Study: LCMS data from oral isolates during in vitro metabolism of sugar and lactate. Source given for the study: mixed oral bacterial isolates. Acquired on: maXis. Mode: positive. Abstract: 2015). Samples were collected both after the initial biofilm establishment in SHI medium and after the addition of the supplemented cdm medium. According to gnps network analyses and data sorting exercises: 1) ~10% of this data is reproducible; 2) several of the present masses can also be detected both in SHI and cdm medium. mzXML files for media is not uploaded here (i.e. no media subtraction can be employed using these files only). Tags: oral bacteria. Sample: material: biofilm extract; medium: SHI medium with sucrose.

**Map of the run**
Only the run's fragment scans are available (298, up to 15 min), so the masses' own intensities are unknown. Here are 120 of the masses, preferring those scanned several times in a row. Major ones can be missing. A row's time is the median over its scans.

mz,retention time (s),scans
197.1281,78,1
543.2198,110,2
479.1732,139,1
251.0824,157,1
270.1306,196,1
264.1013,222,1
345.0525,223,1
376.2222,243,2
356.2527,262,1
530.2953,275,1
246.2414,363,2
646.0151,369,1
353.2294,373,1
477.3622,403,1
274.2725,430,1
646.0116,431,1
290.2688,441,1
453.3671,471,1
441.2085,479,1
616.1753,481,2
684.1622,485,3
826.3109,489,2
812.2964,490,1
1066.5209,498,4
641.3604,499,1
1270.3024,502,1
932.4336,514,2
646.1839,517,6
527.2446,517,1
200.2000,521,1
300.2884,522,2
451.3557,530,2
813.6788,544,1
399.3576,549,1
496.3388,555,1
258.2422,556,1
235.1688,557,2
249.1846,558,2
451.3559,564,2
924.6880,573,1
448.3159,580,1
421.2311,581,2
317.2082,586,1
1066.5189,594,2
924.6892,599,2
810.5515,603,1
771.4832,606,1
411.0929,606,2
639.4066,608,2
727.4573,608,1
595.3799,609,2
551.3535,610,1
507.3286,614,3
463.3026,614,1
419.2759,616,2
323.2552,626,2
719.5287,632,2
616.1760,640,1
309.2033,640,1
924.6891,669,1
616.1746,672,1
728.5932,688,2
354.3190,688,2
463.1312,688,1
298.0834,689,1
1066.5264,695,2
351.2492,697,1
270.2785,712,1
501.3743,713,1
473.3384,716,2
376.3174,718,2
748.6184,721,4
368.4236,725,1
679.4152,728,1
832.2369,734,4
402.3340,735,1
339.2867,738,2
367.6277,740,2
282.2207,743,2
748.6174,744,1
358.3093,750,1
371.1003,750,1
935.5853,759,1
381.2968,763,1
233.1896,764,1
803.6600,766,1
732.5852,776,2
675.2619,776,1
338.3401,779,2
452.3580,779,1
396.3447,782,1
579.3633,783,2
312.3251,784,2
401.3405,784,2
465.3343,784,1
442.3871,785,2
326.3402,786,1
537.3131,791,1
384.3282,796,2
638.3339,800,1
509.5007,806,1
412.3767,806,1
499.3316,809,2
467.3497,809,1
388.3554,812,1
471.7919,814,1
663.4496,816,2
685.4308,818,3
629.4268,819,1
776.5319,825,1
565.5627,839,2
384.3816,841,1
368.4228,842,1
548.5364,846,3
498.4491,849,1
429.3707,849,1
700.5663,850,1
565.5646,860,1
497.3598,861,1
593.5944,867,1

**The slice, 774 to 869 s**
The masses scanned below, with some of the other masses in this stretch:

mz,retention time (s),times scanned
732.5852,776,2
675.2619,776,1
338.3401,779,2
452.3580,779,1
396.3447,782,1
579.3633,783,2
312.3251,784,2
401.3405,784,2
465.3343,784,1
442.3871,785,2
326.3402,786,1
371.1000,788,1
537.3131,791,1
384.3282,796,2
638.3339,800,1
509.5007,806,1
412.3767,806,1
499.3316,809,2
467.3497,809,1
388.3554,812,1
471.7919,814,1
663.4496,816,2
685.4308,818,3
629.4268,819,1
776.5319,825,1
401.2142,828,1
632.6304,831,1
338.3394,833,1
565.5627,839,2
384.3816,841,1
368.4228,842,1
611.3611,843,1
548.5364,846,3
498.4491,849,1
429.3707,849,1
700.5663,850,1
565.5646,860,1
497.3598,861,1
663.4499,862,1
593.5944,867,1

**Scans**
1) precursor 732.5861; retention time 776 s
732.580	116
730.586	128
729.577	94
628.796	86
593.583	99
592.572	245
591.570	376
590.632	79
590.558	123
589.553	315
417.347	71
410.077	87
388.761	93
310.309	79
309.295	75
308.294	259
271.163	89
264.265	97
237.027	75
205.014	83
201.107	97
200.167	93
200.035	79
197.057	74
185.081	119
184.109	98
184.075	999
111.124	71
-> Best ion formula, uncertain: C41H83NO7P+. This scan alone may not settle the call.
Peak assignments:
- m/z 184.109 C6H19NO3P+
- m/z 264.265 C18H34N+
- m/z 308.294 C20H38NO+
- m/z 310.309 C20H40NO+
- m/z 417.347 C24H50O3P+
- m/z 591.570 C39H75O3+
- m/z 732.580 C41H83NO7P+ precursor

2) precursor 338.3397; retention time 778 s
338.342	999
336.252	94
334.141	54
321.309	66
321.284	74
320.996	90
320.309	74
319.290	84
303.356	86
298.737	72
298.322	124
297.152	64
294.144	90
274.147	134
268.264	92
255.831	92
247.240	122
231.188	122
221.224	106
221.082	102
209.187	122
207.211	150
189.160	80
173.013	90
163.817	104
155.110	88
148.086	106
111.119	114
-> Best ion formula, uncertain: C22H44NO+. This scan alone may not settle the call.

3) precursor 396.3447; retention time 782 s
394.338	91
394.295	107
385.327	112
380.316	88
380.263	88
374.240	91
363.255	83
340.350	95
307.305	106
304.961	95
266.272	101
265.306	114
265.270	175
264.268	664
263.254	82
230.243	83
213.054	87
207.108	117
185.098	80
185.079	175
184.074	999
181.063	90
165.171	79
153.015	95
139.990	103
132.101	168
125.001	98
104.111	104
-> Candidate ion formulas, none certain: C24H46NO3+, score 0.09. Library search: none.

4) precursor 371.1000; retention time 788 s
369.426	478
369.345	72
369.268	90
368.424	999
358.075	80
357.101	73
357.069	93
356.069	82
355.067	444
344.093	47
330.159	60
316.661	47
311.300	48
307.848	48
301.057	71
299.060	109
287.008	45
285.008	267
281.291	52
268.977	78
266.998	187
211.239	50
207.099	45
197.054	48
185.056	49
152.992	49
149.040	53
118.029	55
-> Likely siloxane background ion. This scan alone may not settle the call.

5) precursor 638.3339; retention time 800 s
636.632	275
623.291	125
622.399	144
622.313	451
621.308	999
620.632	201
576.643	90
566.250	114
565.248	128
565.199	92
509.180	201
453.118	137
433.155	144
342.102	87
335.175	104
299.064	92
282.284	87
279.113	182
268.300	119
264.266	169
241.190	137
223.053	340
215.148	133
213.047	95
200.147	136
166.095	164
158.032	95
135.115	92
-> Precursor loses NH3 to 621.308. Formula: undetermined. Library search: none.

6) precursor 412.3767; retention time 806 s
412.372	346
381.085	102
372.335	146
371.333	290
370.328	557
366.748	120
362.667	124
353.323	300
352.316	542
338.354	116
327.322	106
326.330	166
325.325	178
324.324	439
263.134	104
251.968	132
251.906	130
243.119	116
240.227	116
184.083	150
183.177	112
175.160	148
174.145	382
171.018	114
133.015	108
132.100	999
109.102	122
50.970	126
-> Precursor loses C3H6 to 370.328. Fragments with one fitting formula: 109.102 C8H13+. Candidate ion formulas, none certain: C25H50NO3+, score 0.19. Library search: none.

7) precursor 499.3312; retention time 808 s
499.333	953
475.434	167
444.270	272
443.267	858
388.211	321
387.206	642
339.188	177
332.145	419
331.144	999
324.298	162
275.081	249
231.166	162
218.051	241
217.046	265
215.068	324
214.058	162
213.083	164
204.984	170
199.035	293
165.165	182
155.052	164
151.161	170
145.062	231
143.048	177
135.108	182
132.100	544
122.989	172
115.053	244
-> Precursor loses C4H8 to 443.267. Fragments with one fitting formula: 165.165 C12H21+. Candidate ion formulas, none certain: C26H48N2O5P+, score 0.23. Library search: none.

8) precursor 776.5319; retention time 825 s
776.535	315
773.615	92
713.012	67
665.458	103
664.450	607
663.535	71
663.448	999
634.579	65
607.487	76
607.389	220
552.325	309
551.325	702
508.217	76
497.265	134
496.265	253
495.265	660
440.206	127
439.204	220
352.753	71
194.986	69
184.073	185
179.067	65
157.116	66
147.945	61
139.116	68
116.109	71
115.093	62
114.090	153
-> Formula: undetermined. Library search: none.

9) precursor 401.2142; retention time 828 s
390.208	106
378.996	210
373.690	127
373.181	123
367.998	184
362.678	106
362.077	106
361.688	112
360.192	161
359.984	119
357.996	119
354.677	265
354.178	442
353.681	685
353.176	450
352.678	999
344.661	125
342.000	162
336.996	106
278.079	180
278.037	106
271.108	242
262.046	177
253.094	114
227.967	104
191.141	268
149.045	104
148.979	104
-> Precursor loses C2H4 to 373.181. Formula: undetermined. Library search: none.

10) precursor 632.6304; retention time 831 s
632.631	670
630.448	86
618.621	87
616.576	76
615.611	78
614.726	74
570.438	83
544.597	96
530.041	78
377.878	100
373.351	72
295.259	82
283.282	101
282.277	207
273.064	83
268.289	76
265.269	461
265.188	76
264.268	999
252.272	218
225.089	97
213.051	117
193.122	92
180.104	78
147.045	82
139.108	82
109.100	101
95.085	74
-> A weak lead: Cer 42:1;O2, C42H83NO3, [M+H-H2O]+.
Peak assignments:
- m/z 95.085 C7H11+
- m/z 109.100 C8H13+
- m/z 193.122 C12H17O2+
- m/z 264.268 C18H34N+
- m/z 282.277 C18H36NO+
- m/z 295.259 C19H35O2+
- m/z 615.611 C42H79O2+
- m/z 618.621 C41H80NO2+
- m/z 632.631 C42H82NO2+ precursor

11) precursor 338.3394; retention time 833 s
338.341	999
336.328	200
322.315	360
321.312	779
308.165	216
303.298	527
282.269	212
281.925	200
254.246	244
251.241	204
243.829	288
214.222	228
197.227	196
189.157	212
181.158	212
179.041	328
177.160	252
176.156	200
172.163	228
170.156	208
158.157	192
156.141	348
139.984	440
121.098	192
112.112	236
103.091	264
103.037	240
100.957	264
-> Precursor loses NH3 to 321.312, H2O + NH3 to 303.298. Fragments with one fitting formula: 112.112 C7H14N+. Formula: undetermined. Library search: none.

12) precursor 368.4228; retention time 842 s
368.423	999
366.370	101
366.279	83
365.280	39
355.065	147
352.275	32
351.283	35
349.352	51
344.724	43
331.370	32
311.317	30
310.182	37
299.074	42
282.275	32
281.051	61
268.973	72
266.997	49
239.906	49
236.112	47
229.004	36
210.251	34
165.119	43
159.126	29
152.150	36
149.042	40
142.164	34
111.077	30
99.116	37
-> Fragments with one fitting formula: 99.116 C7H15+. Formula: undetermined. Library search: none.

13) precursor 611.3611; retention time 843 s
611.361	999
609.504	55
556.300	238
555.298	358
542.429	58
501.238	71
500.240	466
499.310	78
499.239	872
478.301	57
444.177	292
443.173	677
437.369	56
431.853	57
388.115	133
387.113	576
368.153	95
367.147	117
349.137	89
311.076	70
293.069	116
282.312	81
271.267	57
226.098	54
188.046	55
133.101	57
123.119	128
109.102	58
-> Precursor loses C4H8 to 555.298. Fragments with one fitting formula: 109.102 C8H13+. Formula: undetermined. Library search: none.

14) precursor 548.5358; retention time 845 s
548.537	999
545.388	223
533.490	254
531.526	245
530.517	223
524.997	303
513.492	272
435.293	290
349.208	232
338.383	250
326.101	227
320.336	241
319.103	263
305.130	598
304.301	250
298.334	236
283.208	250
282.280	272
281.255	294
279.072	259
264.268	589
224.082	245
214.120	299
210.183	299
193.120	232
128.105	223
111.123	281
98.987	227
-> Best ion formula, uncertain: C36H70NO2+. This scan alone may not settle the call. Much of the strong signal is not assigned to this ion.

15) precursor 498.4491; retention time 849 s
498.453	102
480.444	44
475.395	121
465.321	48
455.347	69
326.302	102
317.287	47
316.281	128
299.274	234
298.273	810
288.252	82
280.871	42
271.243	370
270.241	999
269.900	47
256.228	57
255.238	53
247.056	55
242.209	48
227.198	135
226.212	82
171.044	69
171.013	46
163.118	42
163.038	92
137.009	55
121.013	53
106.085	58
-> Best ion formula, uncertain: C30H60NO4+. This scan alone may not settle the call.
Peak assignments:
- m/z 106.085 C4H12NO2+
- m/z 227.198 C14H27O2+
- m/z 242.209 C14H28NO2+
- m/z 256.228 C15H30NO2+
- m/z 270.241 C16H32NO2+
- m/z 288.252 C16H34NO3+
- m/z 298.273 C18H36NO2+
- m/z 316.281 C18H38NO3+
- m/z 326.302 C20H40NO2+
- m/z 480.444 C30H58NO3+
- m/z 498.453 C30H60NO4+ precursor

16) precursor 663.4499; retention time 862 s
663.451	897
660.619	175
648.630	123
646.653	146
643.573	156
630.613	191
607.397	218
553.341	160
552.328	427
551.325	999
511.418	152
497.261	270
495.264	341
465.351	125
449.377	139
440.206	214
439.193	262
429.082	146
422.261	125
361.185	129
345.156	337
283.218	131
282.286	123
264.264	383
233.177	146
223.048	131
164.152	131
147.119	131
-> Best ion formula, uncertain: C42H64O4P+. This scan alone may not settle the call.

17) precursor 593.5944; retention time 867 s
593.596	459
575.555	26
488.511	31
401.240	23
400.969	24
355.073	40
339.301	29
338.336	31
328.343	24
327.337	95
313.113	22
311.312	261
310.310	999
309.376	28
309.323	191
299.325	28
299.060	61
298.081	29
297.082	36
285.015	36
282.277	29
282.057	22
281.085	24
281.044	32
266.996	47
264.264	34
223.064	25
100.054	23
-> Likely siloxane background ion. This scan alone may not settle the call.

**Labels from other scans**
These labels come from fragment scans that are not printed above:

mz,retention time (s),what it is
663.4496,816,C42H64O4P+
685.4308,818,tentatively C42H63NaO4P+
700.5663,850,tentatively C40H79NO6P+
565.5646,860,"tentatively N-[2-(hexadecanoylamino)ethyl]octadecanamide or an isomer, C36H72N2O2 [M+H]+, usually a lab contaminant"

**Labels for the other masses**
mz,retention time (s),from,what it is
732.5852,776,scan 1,tentatively C41H83NO7P+
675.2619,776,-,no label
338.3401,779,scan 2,tentatively C22H44NO+
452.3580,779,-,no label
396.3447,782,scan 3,no label
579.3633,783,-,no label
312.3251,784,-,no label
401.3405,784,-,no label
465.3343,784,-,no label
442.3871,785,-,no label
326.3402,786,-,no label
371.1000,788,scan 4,probably a siloxane background ion
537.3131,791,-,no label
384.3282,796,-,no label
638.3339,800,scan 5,no label
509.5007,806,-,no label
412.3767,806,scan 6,no label
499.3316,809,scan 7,no label
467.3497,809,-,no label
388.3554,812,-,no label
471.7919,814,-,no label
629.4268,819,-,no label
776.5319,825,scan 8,no label
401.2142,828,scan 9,no label
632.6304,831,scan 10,"tentatively Cer 42:1;O2, C42H83NO3 [M+H-H2O]+"
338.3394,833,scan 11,no label
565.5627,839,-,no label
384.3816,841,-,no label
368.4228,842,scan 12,no label
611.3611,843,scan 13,no label
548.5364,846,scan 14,tentatively C36H70NO2+ (the spectrum may be mixed)
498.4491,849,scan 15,tentatively C30H60NO4+
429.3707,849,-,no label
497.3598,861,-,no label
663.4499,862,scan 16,tentatively C42H64O4P+
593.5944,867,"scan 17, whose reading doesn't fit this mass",no label